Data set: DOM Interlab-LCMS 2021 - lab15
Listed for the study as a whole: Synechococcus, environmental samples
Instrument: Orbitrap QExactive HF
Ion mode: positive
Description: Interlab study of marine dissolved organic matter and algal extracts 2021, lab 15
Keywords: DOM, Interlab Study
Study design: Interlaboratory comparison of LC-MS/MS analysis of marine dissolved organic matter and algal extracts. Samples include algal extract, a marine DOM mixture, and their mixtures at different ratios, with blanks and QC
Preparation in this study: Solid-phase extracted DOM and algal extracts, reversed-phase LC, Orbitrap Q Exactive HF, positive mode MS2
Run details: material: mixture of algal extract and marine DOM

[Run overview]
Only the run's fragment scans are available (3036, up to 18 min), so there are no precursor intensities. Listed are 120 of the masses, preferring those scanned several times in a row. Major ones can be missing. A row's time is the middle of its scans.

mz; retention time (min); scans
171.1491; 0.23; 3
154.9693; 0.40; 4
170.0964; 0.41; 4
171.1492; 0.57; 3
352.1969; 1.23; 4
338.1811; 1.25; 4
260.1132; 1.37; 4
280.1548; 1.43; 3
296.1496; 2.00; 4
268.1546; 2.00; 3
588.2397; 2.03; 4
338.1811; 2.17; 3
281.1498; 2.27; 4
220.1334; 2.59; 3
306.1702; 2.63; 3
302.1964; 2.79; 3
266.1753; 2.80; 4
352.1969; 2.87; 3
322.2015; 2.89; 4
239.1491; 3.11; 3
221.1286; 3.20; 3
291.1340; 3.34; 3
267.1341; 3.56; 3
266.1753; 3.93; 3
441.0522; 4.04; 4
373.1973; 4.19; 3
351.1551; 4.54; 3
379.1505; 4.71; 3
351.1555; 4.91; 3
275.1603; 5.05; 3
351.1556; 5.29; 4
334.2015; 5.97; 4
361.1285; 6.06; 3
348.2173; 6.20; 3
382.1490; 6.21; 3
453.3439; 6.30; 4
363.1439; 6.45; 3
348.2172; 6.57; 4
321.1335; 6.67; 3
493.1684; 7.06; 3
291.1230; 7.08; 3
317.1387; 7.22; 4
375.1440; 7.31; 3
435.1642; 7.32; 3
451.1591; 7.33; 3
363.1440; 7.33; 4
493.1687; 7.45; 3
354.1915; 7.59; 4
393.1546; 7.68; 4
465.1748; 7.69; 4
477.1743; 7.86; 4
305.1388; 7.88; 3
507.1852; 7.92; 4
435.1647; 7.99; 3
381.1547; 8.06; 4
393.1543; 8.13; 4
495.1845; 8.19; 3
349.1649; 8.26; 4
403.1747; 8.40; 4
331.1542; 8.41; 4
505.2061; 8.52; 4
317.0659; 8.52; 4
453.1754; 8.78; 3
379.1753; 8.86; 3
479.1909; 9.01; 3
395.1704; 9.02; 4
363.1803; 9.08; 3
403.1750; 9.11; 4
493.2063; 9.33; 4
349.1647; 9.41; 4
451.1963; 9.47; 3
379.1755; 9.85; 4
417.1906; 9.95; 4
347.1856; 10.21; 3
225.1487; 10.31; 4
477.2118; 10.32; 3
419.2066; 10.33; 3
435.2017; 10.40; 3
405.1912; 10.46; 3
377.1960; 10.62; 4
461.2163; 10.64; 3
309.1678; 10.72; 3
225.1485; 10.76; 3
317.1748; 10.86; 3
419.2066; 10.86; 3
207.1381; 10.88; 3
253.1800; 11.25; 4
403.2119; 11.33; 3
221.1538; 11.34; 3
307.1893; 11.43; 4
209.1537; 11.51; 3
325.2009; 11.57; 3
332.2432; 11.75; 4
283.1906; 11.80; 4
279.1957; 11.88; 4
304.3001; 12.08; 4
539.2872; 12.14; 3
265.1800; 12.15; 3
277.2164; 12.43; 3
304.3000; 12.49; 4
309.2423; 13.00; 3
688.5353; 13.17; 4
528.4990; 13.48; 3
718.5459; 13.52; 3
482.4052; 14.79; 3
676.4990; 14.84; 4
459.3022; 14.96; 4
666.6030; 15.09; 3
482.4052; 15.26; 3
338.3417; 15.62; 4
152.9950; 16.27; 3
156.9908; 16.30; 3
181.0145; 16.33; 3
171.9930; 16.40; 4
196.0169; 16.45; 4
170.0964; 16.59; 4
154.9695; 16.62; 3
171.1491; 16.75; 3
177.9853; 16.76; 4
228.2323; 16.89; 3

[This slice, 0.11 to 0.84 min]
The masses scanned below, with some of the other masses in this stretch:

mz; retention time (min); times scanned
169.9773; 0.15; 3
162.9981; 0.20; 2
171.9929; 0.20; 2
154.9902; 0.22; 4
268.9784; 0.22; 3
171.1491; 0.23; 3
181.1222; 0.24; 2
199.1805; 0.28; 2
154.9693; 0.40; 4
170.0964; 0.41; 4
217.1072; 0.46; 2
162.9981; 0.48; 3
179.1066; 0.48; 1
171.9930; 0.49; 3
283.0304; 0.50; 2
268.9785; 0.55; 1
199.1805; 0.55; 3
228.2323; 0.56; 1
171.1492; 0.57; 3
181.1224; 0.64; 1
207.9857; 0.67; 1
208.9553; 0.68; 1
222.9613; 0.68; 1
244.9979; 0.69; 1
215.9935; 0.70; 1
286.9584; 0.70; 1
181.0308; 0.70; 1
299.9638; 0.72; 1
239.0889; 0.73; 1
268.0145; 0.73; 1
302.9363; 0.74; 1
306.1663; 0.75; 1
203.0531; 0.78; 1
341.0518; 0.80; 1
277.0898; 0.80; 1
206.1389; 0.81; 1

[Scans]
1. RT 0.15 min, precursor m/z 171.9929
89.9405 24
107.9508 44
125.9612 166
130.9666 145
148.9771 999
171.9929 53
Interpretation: Reads as inorganic or metal-containing ion. Estimated probability 0.80.

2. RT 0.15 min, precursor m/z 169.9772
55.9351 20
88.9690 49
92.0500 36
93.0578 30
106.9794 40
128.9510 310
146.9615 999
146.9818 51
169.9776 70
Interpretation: Reads as inorganic or metal-containing ion. Estimated probability 0.80.

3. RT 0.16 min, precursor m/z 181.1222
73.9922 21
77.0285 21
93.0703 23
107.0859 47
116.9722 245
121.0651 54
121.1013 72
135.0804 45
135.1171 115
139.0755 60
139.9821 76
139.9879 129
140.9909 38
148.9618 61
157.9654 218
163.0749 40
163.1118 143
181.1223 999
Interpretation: Likely formula C11H16O2 ([M+H]+, ion C11H17O2+).

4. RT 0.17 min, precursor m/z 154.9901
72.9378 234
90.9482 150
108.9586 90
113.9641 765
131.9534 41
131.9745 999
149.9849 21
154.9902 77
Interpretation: Reads as inorganic or metal-containing ion. Estimated probability 0.80.

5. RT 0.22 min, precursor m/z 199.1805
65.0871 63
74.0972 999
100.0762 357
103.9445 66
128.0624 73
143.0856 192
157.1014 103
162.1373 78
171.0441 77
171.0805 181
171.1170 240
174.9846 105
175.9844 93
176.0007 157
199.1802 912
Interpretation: Likely formula C11H22N2O ([M+H]+, ion C11H23N2O+). Estimated probability 0.83.
Fragment ions: 74.0972 C4H12N+ | 100.0762 C5H10NO+ (C6H13N lost) | 199.1802 C11H23N2O+ precursor
Chance of each structure for C11H22N2O [M+H]+: 3-cyclohexyl-1,1-diethylurea, CCN(CC)C(=O)NC1CCCCC1: 0.10 | none of these: 0.90

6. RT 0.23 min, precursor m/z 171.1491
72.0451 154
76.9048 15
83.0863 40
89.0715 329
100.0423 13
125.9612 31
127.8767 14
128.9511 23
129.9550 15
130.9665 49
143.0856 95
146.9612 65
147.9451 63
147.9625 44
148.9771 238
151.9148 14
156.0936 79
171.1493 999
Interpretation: [M+H]+ of C9H18N2O; best candidate, uncertain: 3-Cyclohexyl-1,1-dimethylurea, CN(C)C(=O)NC1CCCCC1.

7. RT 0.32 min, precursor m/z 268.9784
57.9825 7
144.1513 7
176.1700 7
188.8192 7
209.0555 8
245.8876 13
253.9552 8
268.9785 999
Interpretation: Reads as inorganic or metal-containing ion. A better scan would help confirm this. Estimated probability 0.78.

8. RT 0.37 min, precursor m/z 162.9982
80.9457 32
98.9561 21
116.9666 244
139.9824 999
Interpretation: Reads as inorganic or metal-containing ion. Estimated probability 0.80.

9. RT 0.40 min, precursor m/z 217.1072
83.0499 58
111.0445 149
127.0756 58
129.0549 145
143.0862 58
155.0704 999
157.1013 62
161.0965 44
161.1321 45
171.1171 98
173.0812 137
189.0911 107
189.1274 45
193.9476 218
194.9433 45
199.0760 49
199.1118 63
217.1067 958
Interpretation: Likely formula C10H16O5 ([M+H]+, ion C10H17O5+). A better scan would help confirm this. Estimated probability 0.71.
Fragment ions: 83.0499 C5H7O+ | 111.0445 C6H7O2+ | 127.0756 C7H11O2+ (C3H6O3 lost) | 129.0549 C6H9O3+ (C4H8O2 lost) | 155.0704 C8H11O3+ (C2H6O2 lost) | 173.0812 C8H13O4+ (C2H4O lost) | 217.1067 C10H17O5+ precursor
Chance of each structure: Lactone G (AA-DEG), O=C1CCCCC(=O)OCCOCCO1 as [M+H]+: 0.23 | bis(2-hydroxyethyl) hexanedioate, O=C(CCCCC(=O)OCCO)OCCO as [M+H-H2O]+: 0.04 | none of these: 0.73

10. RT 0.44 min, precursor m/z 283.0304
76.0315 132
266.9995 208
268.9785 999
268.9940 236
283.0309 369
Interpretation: Reads as inorganic or metal-containing ion. A better scan would help confirm this. Estimated probability 0.78.

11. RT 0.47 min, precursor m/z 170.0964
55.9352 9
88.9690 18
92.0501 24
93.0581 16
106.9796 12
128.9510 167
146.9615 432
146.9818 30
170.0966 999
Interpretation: Tentative composition C12H12N+.

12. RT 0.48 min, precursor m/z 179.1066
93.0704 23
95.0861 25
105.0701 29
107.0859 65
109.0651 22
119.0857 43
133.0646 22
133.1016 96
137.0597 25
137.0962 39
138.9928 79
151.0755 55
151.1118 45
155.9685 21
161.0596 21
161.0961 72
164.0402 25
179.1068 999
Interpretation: Likely formula C11H14O2 ([M+H]+, ion C11H15O2+). Estimated probability 0.78.
Fragment ions: 93.0704 C7H9+ (C4H6O2 lost) | 95.0861 C7H11+ (C4H4O2 lost) | 105.0701 C8H9+ (C3H6O2 lost) | 107.0859 C8H11+ (C3H4O2 lost) | 109.0651 C7H9O+ (C4H6O lost) | 119.0857 C9H11+ (C2H4O2 lost) | 133.0646 C9H9O+ (C2H6O lost) | 133.1016 C10H13+ (CH2O2 lost) | 137.0597 C8H9O2+ (C3H6 lost) | 137.0962 C9H13O+ (C2H2O lost) | 151.0755 C9H11O2+ (C2H4 lost) | 151.1118 C10H15O+ (CO lost) | 161.0961 C11H13O+ (H2O lost) | 179.1068 C11H15O2+ precursor

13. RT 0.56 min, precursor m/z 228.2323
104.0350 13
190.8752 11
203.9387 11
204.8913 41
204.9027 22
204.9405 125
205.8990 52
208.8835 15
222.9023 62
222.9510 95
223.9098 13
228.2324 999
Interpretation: Reads as inorganic or metal-containing ion. Estimated probability 0.80.

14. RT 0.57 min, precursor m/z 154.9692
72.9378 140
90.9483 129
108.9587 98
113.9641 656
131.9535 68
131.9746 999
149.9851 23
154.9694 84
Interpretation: Reads as inorganic or metal-containing ion. Estimated probability 0.80.

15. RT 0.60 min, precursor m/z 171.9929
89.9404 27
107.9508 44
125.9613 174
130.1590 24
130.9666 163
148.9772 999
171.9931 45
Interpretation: Reads as inorganic or metal-containing ion. Estimated probability 0.80.

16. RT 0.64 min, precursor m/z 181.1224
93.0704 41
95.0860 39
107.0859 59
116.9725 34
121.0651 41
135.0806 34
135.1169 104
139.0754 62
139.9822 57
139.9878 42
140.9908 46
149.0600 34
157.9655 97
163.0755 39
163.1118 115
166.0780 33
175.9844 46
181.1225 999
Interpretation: Likely formula C11H16O2 ([M+H]+, ion C11H17O2+). Estimated probability 0.76.
Fragment ions: 93.0704 C7H9+ (C4H8O2 lost) | 95.0860 C7H11+ (C4H6O2 lost) | 107.0859 C8H11+ (C3H6O2 lost) | 121.0651 C8H9O+ (C3H8O lost) | 135.0806 C9H11O+ (C2H6O lost) | 135.1169 C10H15+ (CH2O2 lost) | 139.0754 C8H11O2+ (C3H6 lost) | 163.1118 C11H15O+ (H2O lost) | 181.1225 C11H17O2+ precursor

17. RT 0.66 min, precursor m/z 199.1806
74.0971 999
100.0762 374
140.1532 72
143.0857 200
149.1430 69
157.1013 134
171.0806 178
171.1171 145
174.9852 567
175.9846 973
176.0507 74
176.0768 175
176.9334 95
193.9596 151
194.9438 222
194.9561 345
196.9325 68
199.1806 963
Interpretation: Tentative composition C11H23N2O+. A better scan would help confirm this.

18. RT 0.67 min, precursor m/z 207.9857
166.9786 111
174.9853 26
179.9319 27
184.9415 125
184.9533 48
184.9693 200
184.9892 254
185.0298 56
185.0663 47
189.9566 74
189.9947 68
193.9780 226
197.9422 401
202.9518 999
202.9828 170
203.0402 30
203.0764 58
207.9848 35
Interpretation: Reads as inorganic or metal-containing ion. Estimated probability 0.80.

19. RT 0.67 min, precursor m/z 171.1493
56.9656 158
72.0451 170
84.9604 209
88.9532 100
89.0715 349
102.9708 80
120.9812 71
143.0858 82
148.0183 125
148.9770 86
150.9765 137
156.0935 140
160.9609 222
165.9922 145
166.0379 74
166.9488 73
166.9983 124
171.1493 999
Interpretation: Tentative composition C9H19N2O+.

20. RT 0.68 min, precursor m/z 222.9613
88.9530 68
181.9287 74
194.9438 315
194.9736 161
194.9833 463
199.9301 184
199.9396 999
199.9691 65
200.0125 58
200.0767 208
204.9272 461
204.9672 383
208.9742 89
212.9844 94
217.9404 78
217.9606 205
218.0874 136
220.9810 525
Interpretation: Reads as inorganic or metal-containing ion. Estimated probability 0.80.

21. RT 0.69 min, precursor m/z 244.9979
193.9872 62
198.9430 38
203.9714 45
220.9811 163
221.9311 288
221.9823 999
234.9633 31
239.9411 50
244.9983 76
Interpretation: Reads as inorganic or metal-containing ion. Estimated probability 0.80.

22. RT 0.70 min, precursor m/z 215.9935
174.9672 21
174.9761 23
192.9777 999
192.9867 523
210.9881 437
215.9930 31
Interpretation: Reads as inorganic or metal-containing ion. Estimated probability 0.80.

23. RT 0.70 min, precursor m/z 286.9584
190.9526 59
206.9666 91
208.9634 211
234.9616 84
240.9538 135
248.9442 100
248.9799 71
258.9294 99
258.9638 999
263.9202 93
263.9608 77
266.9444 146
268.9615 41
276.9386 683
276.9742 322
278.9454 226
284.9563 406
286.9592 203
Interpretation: Reads as inorganic or metal-containing ion. Estimated probability 0.80.

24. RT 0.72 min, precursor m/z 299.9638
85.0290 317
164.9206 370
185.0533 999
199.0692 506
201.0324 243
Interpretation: Reads as inorganic or metal-containing ion. A better scan would help confirm this. Estimated probability 0.78.

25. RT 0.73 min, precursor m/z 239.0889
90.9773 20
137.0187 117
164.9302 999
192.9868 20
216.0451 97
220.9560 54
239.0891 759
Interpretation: Tentative composition C10H16NaO5+. This ion alone may not settle the call. Much of the strong signal is not assigned to this ion.

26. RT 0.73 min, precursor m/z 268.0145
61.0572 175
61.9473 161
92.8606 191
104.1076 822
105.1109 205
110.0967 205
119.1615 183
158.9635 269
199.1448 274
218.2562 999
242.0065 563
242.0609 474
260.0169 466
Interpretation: No confident match or formula.

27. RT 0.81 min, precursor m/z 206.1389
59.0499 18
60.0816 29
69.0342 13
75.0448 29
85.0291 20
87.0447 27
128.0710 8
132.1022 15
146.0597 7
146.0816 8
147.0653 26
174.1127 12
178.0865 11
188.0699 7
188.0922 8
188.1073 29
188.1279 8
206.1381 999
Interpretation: Composition C9H20NO4+; not identified further. Estimated probability 1.00.
Fragment ions: 59.0499 C3H7O+ | 60.0816 C3H10N+ | 69.0342 C4H5O+ | 75.0448 C3H7O2+ | 85.0291 C4H5O2+ | 87.0447 C4H7O2+ | 128.0710 C6H10NO2+ | 132.1022 C6H14NO2+ (C3H6O2 lost) | 146.0816 C6H12NO3+ (C3H8O lost) | 147.0653 C6H11O4+ (C3H9N lost) | 174.1127 C8H16NO3+ (CH4O lost) | 188.1279 C9H18NO3+ (H2O lost) | 206.1381 C9H20NO4+ precursor

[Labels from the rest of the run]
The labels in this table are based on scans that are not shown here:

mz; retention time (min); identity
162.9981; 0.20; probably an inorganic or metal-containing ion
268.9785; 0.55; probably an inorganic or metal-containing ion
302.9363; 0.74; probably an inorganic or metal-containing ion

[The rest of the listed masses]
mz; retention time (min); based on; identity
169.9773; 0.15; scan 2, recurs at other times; probably an inorganic or metal-containing ion (perhaps background, or a peak's tail)
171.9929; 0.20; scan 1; probably an inorganic or metal-containing ion
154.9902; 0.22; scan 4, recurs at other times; probably an inorganic or metal-containing ion (perhaps background, or a peak's tail)
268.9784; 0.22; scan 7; probably an inorganic or metal-containing ion
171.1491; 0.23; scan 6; tentatively 3-Cyclohexyl-1,1-dimethylurea, C9H18N2O [M+H]+
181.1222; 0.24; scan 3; probably C11H16O2 [M+H]+
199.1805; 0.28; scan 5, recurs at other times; probably C11H22N2O [M+H]+ (perhaps background, or a peak's tail)
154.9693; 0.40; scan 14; probably an inorganic or metal-containing ion
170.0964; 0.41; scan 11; tentatively C12H12N+
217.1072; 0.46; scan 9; probably C10H16O5 [M+H]+
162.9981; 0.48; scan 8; probably an inorganic or metal-containing ion
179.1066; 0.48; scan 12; probably C11H14O2 [M+H]+
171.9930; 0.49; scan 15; probably an inorganic or metal-containing ion
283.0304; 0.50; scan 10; probably an inorganic or metal-containing ion
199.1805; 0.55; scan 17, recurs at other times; tentatively C11H23N2O+ (perhaps background, or a peak's tail)
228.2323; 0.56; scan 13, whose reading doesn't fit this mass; not assigned
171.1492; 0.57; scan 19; tentatively C9H19N2O+
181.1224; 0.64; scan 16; probably C11H16O2 [M+H]+
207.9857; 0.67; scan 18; probably an inorganic or metal-containing ion
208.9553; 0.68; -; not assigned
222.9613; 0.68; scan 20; probably an inorganic or metal-containing ion
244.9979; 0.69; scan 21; probably an inorganic or metal-containing ion
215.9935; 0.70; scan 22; probably an inorganic or metal-containing ion
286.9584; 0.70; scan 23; probably an inorganic or metal-containing ion
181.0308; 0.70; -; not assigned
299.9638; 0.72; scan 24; probably an inorganic or metal-containing ion
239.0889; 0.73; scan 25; tentatively C10H16NaO5+ (the spectrum may be mixed)
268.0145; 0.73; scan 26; not assigned
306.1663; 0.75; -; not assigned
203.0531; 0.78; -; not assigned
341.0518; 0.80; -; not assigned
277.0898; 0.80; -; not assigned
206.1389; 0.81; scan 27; C9H20NO4+